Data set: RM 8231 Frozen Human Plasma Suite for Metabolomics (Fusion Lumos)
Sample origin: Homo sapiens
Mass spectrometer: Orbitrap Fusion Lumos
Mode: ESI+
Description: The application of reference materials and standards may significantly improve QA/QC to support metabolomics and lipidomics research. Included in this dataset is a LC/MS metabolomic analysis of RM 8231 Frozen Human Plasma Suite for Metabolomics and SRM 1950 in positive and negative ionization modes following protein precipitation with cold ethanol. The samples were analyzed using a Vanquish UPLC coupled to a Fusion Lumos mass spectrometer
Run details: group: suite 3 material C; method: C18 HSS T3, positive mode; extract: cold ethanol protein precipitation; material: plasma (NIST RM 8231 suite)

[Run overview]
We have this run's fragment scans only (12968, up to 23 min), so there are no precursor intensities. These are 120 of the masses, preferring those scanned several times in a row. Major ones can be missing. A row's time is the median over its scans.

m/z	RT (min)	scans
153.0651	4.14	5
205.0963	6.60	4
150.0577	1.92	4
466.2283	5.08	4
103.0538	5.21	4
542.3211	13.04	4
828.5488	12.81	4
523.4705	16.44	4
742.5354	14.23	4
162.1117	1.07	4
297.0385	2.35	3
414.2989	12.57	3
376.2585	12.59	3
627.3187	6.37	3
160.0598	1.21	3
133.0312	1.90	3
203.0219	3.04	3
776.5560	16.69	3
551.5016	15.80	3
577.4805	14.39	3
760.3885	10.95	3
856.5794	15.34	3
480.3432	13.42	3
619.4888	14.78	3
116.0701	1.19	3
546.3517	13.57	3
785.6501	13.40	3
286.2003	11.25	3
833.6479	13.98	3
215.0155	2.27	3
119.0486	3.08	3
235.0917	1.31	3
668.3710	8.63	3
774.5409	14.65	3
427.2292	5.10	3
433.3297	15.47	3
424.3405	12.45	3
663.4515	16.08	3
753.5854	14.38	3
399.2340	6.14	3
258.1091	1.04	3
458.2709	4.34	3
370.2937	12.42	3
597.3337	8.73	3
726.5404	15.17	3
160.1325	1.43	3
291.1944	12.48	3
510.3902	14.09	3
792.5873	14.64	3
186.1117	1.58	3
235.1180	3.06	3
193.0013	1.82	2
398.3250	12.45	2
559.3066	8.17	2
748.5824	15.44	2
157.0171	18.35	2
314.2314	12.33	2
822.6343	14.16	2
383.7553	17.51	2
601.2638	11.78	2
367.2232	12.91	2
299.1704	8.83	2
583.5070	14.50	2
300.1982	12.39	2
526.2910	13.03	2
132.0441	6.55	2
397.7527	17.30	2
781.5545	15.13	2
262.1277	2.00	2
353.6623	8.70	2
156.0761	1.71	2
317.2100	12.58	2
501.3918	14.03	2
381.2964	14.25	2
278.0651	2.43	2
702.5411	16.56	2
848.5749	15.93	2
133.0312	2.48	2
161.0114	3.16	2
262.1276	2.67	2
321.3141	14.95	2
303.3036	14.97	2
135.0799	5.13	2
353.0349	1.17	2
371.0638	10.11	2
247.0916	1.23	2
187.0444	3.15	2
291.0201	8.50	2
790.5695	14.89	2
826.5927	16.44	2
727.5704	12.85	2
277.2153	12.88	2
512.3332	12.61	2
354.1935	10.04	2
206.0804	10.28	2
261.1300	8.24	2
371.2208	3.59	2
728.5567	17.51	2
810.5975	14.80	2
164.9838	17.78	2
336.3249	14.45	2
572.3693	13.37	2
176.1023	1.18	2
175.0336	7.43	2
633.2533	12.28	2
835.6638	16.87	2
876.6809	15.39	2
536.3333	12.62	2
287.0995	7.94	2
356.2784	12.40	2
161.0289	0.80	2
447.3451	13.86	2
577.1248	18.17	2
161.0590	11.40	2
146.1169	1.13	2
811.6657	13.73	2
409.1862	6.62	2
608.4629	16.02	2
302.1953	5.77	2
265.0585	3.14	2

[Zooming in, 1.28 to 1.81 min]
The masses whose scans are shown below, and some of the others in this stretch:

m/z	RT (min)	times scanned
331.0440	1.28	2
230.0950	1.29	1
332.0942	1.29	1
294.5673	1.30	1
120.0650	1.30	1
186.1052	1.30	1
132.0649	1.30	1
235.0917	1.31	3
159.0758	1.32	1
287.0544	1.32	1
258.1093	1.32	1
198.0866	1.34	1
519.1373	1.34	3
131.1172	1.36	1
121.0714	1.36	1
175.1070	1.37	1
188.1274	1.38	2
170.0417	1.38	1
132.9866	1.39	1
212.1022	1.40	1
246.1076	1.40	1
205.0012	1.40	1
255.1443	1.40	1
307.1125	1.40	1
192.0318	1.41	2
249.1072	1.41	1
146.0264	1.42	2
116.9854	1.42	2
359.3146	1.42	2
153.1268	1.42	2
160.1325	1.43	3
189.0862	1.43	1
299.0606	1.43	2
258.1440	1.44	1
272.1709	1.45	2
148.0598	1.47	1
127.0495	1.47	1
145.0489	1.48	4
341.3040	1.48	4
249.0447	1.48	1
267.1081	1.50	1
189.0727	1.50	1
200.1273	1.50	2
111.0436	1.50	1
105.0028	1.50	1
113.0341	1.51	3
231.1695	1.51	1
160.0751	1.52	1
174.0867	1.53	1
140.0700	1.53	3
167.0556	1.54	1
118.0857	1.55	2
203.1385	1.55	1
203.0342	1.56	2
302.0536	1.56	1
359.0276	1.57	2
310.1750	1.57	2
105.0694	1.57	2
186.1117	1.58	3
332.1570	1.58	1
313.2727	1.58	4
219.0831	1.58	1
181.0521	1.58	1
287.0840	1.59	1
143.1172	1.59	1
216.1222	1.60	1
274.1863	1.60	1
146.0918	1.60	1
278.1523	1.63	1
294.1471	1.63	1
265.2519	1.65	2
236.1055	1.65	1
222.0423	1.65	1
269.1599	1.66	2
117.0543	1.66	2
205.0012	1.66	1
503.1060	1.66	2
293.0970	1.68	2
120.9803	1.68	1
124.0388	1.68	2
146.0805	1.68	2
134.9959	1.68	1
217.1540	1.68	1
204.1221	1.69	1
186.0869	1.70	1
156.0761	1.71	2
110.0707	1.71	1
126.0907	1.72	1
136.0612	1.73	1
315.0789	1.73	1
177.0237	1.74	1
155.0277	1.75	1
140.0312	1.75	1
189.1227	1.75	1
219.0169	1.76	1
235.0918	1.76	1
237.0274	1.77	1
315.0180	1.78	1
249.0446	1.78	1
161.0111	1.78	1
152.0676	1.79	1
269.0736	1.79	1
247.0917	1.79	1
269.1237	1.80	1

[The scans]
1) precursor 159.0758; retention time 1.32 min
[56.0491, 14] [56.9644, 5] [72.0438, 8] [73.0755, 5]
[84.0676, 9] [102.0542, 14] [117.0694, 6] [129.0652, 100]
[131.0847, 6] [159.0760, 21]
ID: Ion formula C6H11N2O3+; adduct and structure open.
Annotated peaks: m/z 56.0491 C3H6N+ | m/z 72.0438 C3H6NO+ (loss of C3H5NO2) | m/z 73.0755 C3H9N2+ (loss of C3H2O3) | m/z 102.0542 C4H8NO2+ (loss of C2H3NO) | m/z 129.0652 C5H9N2O2+ (loss of CH2O) | m/z 159.0760 C6H11N2O3+ precursor

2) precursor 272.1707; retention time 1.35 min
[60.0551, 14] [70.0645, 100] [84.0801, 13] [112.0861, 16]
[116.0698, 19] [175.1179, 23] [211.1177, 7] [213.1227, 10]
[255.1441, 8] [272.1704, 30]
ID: Likely formula C11H21N5O3 ([M+H]+, ion C11H22N5O3+).
Structure candidates for C11H21N5O3 [M+H]+, most likely first: NC(N)=NCCCC(N)C(=O)N1CCCC1C(=O)O, p=40% | Prolylarginine, N=C(N)NCCCC(NC(=O)C1CCCN1)C(=O)O, p=7% | not listed, p=53%
Annotated peaks: m/z 70.0645 C4H8N+ | m/z 84.0801 C5H10N+ | m/z 112.0861 C5H10N3+ | m/z 116.0698 C5H10NO2+ | m/z 175.1179 C6H15N4O2+ (loss of C5H7NO) | m/z 211.1177 C9H15N4O2+ (loss of C2H7NO) | m/z 213.1227 C10H17N2O3+ (loss of CH5N3) | m/z 255.1441 C11H19N4O3+ (loss of NH3) | m/z 272.1704 C11H22N5O3+ precursor

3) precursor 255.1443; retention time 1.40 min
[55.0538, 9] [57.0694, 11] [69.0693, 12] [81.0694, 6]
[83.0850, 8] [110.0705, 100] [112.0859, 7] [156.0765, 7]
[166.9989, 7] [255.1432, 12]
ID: Elutes with scan 2, and the two masses fit one molecule, C11H21N5O3, as [M+H]+ there and [M+H-NH3]+ here. That would make the ion C11H19N4O3+.
Annotated peaks: m/z 55.0538 C4H7+ | m/z 57.0694 C4H9+ | m/z 69.0693 C5H9+ | m/z 81.0694 C6H9+ | m/z 83.0850 C6H11+ | m/z 110.0705 C5H8N3+ | m/z 112.0859 C5H10N3+ | m/z 156.0765 C6H10N3O2+ (loss of C5H9NO) | m/z 255.1432 C11H19N4O3+ precursor

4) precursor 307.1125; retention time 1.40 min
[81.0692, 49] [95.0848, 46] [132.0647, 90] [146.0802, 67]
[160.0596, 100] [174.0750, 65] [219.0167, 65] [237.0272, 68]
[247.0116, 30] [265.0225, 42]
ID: Likely formula C11H18N2O8 ([M+H]+, ion C11H19N2O8+).
Annotated peaks: m/z 81.0692 C6H9+ | m/z 95.0848 C7H11+ | m/z 132.0647 C5H10NO3+ | m/z 146.0802 C6H12NO3+ | m/z 160.0596 C6H10NO4+ | m/z 174.0750 C7H12NO4+

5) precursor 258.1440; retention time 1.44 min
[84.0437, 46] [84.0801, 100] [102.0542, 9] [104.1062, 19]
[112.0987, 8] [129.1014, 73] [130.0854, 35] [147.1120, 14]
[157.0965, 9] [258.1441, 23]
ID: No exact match. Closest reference: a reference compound, NC(CCCCNC(=O)CCC(N)C(=O)O)C(=O)O ([M+H]+ 276.1554), shifted by -18.0106 (-H2O). 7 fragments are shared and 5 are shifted. Ion formula C11H20N3O4+. Treat the relationship as a lead only.
Annotated peaks: m/z 84.0437 C4H6NO+ | m/z 84.0801 C5H10N+ | m/z 102.0542 C4H8NO2+ | m/z 129.1014 C6H13N2O+ | m/z 130.0854 C6H12NO2+ | m/z 147.1120 C6H15N2O2+ | m/z 258.1441 C11H20N3O4+ precursor

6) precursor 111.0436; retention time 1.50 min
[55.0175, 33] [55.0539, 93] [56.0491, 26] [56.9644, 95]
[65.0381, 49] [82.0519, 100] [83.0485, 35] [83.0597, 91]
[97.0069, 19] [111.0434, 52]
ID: Likely formula C6H6O2 ([M+H]+, ion C6H7O2+).

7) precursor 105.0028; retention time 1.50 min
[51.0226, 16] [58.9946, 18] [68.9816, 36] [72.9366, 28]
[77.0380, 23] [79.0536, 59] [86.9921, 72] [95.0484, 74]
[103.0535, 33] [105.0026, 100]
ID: Mass differences fit H2O to 86.9921, 2 H2O to 68.9816.

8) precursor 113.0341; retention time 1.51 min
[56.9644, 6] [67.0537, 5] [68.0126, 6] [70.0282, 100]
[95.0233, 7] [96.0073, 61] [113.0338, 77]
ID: Tentatively Uracil, O=c1cc[nH]c(=O)[nH]1 (C4H4N2O2, [M+H]+).
Structure candidates for C4H4N2O2 [M+H]+, most likely first: Uracil, O=c1cc[nH]c(=O)[nH]1, p=61% | not listed, p=39%
Annotated peaks: m/z 68.0126 C3H2NO+ (loss of CH3NO) | m/z 70.0282 C3H4NO+ (loss of HNCO) | m/z 95.0233 C4H3N2O+ (loss of H2O) | m/z 96.0073 C4H2NO2+ (loss of NH3) | m/z 113.0338 C4H5N2O2+ precursor

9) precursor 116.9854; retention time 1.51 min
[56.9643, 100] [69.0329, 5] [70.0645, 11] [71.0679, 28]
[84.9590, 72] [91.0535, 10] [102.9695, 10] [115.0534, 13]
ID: Reads as inorganic or metal-containing ion.

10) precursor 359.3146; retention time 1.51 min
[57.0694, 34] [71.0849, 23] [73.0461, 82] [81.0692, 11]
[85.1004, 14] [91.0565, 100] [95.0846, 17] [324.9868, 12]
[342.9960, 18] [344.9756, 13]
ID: Ion formula C21H43O4+; adduct and structure open. Much of the strong signal is not assigned to this ion.

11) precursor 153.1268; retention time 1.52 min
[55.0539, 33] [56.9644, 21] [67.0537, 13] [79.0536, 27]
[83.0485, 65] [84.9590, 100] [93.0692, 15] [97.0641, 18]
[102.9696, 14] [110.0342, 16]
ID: Likely formula C10H16O ([M+H]+, ion C10H17O+).
Structure candidates for C10H16O [M+H]+, most likely first: 2,4-Decadienal, CCCCCC=CC=CC=O, p=25% | dec-1-en-4-yn-3-ol, C=CC(O)C#CCCCCC, p=5% | not listed, p=70%
Annotated peaks: m/z 55.0539 C4H7+ (loss of C6H10O) | m/z 67.0537 C5H7+ (loss of C5H10O) | m/z 79.0536 C6H7+ (loss of C4H10O) | m/z 83.0485 C5H7O+ (loss of C5H10) | m/z 93.0692 C7H9+ (loss of C3H8O) | m/z 97.0641 C6H9O+ (loss of C4H8)

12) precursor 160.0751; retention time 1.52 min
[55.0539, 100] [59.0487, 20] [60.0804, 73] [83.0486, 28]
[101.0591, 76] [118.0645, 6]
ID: Ion formula C10H10NO+; adduct and structure open.

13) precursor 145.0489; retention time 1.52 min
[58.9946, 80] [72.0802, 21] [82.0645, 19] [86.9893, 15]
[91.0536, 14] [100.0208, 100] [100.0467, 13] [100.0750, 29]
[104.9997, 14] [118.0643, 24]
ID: Ion formula probably C6H9O4+. A better scan would help confirm this. Much of the strong signal is not assigned to this ion.

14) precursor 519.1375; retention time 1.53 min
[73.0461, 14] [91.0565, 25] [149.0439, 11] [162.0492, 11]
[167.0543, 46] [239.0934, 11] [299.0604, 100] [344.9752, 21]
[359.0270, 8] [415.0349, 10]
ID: Reads as siloxane background ion.

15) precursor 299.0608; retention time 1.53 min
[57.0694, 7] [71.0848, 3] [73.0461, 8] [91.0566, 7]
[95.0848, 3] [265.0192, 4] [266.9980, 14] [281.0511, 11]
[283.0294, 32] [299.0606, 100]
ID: By mass alone: 95.0848 C7H11+, 71.0848 C5H11+, 57.0694 C4H9+.

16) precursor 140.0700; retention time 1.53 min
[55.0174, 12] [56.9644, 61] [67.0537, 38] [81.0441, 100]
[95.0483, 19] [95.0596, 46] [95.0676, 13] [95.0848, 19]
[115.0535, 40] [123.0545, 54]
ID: Ion formula probably C7H10NO2+. A better scan would help confirm this. Much of the strong signal is not assigned to this ion.

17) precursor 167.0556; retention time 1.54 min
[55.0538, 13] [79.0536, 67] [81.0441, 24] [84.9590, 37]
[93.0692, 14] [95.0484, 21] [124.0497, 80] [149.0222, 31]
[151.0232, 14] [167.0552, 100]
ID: Likely formula C6H6N4O2 ([M+H]+, ion C6H7N4O2+).

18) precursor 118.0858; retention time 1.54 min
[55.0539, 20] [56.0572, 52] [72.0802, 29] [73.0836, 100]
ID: Ion formula C5H12NO2+; adduct and structure open. Much of the strong signal is not assigned to this ion.

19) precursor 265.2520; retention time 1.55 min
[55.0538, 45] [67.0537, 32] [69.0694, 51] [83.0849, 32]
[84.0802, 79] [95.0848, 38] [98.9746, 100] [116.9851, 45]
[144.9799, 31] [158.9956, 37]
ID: By mass alone: 95.0848 C7H11+, 83.0849 C6H11+, 69.0694 C5H9+, 67.0537 C5H7+, 55.0538 C4H7+.

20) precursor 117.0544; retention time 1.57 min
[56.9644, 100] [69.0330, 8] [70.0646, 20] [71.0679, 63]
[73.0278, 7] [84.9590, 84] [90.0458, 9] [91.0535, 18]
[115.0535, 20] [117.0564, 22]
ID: By mass alone: 73.0278 C3H5O2+, 69.0330 C4H5O+.

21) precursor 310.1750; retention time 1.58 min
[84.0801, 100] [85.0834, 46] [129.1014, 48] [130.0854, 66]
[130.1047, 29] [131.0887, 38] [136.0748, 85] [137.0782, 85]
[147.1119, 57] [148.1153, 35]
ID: [M+H]+ of C15H23N3O4; a weak lead is tyrosyllysine, NCCCCC(NC(=O)C(N)Cc1ccc(O)cc1)C(=O)O or something close to it.
Annotated peaks: m/z 84.0801 C5H10N+ | m/z 129.1014 C6H13N2O+ | m/z 130.0854 C6H12NO2+ | m/z 136.0748 C8H10NO+ | m/z 147.1119 C6H15N2O2+

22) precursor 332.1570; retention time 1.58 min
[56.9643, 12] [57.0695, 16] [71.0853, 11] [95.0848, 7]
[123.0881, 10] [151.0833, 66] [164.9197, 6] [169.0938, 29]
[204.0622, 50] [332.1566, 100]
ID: Elutes with scan 21, and the two masses fit one molecule, C15H23N3O4, as [M+H]+ there and [M+Na]+ here. The ion is then C15H23N3NaO4+.
Structure candidates for C15H23N3O4 [M+Na]+, most likely first: H-Lys-Tyr-OH, NCCCCC(N)C(=O)NC(Cc1ccc(O)cc1)C(=O)O, p=49% | tyrosyllysine, NCCCCC(NC(=O)C(N)Cc1ccc(O)cc1)C(=O)O, p=5% | not listed, p=46%
Annotated peaks: m/z 57.0695 C4H9+ | m/z 71.0853 C5H11+ | m/z 95.0848 C7H11+ | m/z 123.0881 C5H12N2Na+ | m/z 151.0833 C6H12N2NaO+ | m/z 169.0938 C6H14N2NaO2+ | m/z 204.0622 C9H11NNaO3+ | m/z 332.1566 C15H23N3NaO4+ precursor

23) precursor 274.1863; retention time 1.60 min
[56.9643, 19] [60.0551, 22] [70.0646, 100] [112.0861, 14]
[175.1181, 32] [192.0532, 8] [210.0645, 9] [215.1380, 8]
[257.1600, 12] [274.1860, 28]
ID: Likely formula C11H23N5O3 ([M+H]+, ion C11H24N5O3+).
Structure candidates for C11H23N5O3 [M+H]+, most likely first: Arg-Val, CC(C)C(NC(=O)C(N)CCCNC(=N)N)C(=O)O, p=20% | not listed, p=80%
Annotated peaks: m/z 70.0646 C4H8N+ | m/z 112.0861 C5H10N3+ | m/z 175.1181 C6H15N4O2+ (loss of C5H9NO) | m/z 215.1380 C10H19N2O3+ (loss of CH5N3) | m/z 274.1860 C11H24N5O3+ precursor

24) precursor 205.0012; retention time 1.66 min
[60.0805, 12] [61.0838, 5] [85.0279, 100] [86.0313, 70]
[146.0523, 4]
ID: Probably not a sample metabolite as such: calcium adduct ion, CaC5H9O6+. A better scan would help confirm this.

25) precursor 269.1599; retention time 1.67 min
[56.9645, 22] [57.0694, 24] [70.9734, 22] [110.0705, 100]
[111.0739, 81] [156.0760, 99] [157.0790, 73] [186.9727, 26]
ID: Likely formula C12H20N4O3 ([M+H]+, ion C12H21N4O3+). Much of the strong signal is not assigned to this ion.

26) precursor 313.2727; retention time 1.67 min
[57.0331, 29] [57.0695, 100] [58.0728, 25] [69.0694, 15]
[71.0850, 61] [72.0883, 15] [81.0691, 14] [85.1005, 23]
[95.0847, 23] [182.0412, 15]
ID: Likely the lipid MG 16:0 (C19H38O4, [M+H-H2O]+).
Annotated peaks: m/z 57.0331 C3H5O+ | m/z 57.0695 C4H9+ | m/z 69.0694 C5H9+ | m/z 71.0850 C5H11+ | m/z 81.0691 C6H9+ | m/z 85.1005 C6H13+ | m/z 95.0847 C7H11+

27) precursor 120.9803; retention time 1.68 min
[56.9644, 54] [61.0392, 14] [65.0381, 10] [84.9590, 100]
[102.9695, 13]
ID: Probably not a sample metabolite as such: calcium adduct ion, CaCH5O4+.

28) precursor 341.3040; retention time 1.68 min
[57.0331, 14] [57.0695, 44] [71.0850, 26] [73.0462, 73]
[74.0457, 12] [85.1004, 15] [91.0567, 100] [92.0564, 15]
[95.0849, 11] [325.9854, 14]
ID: Ion formula C21H41O3+; adduct and structure open. A better scan would help confirm this. Much of the strong signal is not assigned to this ion.

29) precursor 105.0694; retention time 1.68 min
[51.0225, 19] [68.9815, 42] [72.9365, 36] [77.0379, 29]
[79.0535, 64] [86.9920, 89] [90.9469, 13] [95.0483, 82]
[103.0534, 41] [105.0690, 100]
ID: Ion formula probably C8H9+.

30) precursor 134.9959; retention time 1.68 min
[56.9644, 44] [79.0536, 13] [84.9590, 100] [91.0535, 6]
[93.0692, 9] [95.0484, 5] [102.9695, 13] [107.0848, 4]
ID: Probably not a sample metabolite as such: calcium adduct ion, CaC2H7O4+.

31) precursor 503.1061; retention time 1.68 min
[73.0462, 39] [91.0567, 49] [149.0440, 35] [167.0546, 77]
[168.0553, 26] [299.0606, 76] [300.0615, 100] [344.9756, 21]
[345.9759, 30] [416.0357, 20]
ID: Reads as siloxane background ion.

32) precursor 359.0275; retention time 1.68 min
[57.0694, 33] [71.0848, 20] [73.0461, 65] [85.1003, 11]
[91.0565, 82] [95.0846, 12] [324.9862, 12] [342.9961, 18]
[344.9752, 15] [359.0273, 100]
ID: By mass alone: 95.0846 C7H11+, 85.1003 C6H13+, 71.0848 C5H11+, 57.0694 C4H9+.

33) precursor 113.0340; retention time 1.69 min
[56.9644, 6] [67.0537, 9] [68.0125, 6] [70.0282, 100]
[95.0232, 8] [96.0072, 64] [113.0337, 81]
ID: Tentatively Uracil, O=c1cc[nH]c(=O)[nH]1 (C4H4N2O2, [M+H]+). Class: Diazines.
Structure candidates for C4H4N2O2 [M+H]+, most likely first: Uracil, O=c1cc[nH]c(=O)[nH]1, p=61% | not listed, p=39%
Annotated peaks: m/z 68.0125 C3H2NO+ (loss of CH3NO) | m/z 70.0282 C3H4NO+ (loss of HNCO) | m/z 95.0232 C4H3N2O+ (loss of H2O) | m/z 96.0072 C4H2NO2+ (loss of NH3) | m/z 113.0337 C4H5N2O2+ precursor

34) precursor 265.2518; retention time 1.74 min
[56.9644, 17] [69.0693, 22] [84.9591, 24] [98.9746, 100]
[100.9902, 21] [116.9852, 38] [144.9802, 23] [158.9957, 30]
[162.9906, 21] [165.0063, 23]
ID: Ion formula C18H33O+; adduct and structure open. Much of the strong signal is not assigned to this ion.

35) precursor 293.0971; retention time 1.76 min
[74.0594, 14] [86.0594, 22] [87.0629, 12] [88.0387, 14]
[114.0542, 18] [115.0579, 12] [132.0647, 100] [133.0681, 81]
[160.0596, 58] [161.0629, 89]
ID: Likely EDTA, O=C(O)CN(CCN(CC(=O)O)CC(=O)O)CC(=O)O (C10H16N2O8, [M+H]+).
Structure candidates for C10H16N2O8 [M+H]+, most likely first: EDTA, O=C(O)CN(CCN(CC(=O)O)CC(=O)O)CC(=O)O, p=89% | not listed, p=11%
Annotated peaks: m/z 74.0594 C3H8NO+ | m/z 86.0594 C4H8NO+ | m/z 88.0387 C3H6NO2+ | m/z 114.0542 C5H8NO2+ | m/z 132.0647 C5H10NO3+ | m/z 160.0596 C6H10NO4+

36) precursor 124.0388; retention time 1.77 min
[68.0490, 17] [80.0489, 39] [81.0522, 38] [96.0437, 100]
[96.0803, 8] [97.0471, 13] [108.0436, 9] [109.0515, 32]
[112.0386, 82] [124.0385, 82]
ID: Likely formula C6H5NO2 ([M+H]+, ion C6H6NO2+).
Annotated peaks: m/z 68.0490 C4H6N+ (loss of C2O2) | m/z 80.0489 C5H6N+ (loss of CO2) | m/z 96.0437 C5H6NO+ (loss of CO) | m/z 124.0385 C6H6NO2+ precursor

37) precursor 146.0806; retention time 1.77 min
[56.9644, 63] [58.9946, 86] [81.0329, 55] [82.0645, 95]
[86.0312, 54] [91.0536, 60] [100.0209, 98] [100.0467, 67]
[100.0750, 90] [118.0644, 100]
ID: Ion formula C6H12NO3+; adduct and structure open. A better scan would help confirm this.

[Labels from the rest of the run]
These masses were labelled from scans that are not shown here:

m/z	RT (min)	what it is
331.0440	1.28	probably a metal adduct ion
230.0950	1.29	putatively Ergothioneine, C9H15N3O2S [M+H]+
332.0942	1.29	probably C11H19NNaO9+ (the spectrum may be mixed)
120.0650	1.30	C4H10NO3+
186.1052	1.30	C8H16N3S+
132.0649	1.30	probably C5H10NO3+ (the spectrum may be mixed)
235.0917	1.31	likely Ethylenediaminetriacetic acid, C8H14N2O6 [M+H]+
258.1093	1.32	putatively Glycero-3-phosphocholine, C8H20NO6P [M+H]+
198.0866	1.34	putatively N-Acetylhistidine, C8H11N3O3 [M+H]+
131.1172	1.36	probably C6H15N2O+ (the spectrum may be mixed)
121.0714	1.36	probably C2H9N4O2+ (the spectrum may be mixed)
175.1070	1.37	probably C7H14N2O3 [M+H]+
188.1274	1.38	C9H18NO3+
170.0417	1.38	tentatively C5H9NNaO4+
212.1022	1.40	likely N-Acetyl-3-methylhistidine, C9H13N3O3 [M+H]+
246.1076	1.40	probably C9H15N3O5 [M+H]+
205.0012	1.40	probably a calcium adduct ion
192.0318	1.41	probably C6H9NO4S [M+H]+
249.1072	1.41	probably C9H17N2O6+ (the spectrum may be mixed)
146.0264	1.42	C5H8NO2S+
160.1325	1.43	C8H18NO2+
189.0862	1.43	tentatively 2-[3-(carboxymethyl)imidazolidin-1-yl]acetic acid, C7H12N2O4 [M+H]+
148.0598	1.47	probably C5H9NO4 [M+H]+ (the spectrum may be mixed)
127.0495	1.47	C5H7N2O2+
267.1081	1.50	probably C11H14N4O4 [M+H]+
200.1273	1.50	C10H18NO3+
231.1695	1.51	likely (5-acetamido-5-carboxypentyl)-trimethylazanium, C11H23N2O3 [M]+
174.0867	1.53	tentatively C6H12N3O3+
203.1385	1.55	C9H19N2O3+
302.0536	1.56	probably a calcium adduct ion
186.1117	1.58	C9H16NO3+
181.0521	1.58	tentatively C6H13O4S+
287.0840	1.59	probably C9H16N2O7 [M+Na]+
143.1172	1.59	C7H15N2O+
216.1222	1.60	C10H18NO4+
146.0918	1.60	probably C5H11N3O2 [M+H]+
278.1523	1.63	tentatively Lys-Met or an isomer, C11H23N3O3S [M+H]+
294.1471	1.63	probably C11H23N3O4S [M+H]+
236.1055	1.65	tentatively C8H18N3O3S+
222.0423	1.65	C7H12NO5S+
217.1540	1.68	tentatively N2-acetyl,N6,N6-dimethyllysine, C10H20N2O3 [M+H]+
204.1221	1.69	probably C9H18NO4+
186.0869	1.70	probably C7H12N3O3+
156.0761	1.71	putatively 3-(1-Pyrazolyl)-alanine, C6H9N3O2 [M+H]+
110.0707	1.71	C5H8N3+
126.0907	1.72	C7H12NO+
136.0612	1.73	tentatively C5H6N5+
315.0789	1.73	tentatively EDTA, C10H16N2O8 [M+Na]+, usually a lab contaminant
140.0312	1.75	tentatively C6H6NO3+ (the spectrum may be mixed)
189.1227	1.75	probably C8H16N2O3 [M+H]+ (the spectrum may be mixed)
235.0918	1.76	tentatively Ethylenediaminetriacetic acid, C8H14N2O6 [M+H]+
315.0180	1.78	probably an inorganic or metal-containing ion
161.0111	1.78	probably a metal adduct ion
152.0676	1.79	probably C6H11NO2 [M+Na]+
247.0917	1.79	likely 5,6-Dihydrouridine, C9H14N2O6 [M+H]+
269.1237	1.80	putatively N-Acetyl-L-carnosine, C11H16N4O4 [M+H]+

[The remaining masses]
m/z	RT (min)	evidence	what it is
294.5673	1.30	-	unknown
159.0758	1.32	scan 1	C6H11N2O3+
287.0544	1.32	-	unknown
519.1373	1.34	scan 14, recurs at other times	probably a siloxane background ion (perhaps background, or a peak's tail)
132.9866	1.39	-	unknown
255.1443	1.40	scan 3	probably C11H18N4O3 [M+H]+
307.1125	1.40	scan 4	probably C11H18N2O8 [M+H]+
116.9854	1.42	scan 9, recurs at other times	probably an inorganic or metal-containing ion (perhaps background, or a peak's tail)
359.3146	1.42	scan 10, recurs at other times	probably C21H43O4+ (the spectrum may be mixed) (perhaps background, or a peak's tail)
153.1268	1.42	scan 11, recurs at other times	probably C10H16O [M+H]+ (perhaps background, or a peak's tail)
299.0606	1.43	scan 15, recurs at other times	unknown (perhaps background, or a peak's tail)
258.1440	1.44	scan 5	C11H20N3O4+
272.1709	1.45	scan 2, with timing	probably [M+NH4]+ of the molecule that gives 255.1443 (C11H18N4O3)
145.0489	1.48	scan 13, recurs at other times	tentatively C6H9O4+ (the spectrum may be mixed) (perhaps background, or a peak's tail)
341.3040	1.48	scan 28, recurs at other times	probably C21H41O3+ (the spectrum may be mixed) (perhaps background, or a peak's tail)
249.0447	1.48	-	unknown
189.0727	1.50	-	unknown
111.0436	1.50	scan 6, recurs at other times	probably C6H6O2 [M+H]+ (perhaps background, or a peak's tail)
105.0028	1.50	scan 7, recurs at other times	unknown (perhaps background, or a peak's tail)
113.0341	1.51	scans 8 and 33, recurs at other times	tentatively Uracil, C4H4N2O2 [M+H]+ (perhaps background, or a peak's tail)
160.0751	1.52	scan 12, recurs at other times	probably C10H10NO+ (perhaps background, or a peak's tail)
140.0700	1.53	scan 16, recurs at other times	tentatively C7H10NO2+ (the spectrum may be mixed) (perhaps background, or a peak's tail)
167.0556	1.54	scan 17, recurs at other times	probably C6H6N4O2 [M+H]+ (perhaps background, or a peak's tail)
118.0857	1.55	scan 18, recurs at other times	probably C5H12NO2+ (the spectrum may be mixed) (perhaps background, or a peak's tail)
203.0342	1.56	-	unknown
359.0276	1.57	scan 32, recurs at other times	unknown (perhaps background, or a peak's tail)
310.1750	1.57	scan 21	tentatively tyrosyllysine or an isomer, C15H23N3O4 [M+H]+
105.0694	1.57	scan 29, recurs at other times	tentatively C8H9+ (perhaps background, or a peak's tail)
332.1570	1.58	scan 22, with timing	probably [M+Na]+ of the molecule that gives 310.1750 (tentatively tyrosyllysine or an isomer)
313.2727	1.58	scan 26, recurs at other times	likely MG 16:0, C19H38O4 [M+H-H2O]+ (perhaps background, or a peak's tail)
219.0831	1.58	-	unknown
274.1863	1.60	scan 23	probably C11H23N5O3 [M+H]+
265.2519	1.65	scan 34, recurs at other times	probably C18H33O+ (the spectrum may be mixed) (perhaps background, or a peak's tail)
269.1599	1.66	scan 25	probably C12H20N4O3 [M+H]+ (the spectrum may be mixed)
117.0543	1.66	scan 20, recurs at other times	unknown (perhaps background, or a peak's tail)
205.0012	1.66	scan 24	probably a calcium adduct ion
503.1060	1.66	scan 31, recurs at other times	probably a siloxane background ion (perhaps background, or a peak's tail)
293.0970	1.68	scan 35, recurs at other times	likely EDTA, C10H16N2O8 [M+H]+, usually a lab contaminant (perhaps background, or a peak's tail)
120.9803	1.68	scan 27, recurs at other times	probably a calcium adduct ion (perhaps background, or a peak's tail)
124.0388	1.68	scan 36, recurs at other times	probably C6H5NO2 [M+H]+ (perhaps background, or a peak's tail)
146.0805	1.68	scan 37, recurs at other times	probably C6H12NO3+ (perhaps background, or a peak's tail)
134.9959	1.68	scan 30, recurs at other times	probably a calcium adduct ion (perhaps background, or a peak's tail)
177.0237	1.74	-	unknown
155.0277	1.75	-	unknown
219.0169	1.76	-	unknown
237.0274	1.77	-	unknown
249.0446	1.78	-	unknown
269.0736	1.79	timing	probably [M+Na]+ of the molecule that gives 247.0917 (likely 5,6-Dihydrouridine)

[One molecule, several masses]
- At 1.40 min, 2 masses probably come from one molecule, C11H18N4O3: 255.1443 [M+H]+ and 272.1709 [M+NH4]+.
- At 1.57 min, 2 masses probably come from one molecule, tentatively tyrosyllysine or an isomer (C15H23N3O4): 310.1750 [M+H]+ and 332.1570 [M+Na]+.
- At 1.79 min, 2 masses probably come from one molecule, likely 5,6-Dihydrouridine (C9H14N2O6): 247.0917 [M+H]+ and 269.0736 [M+Na]+.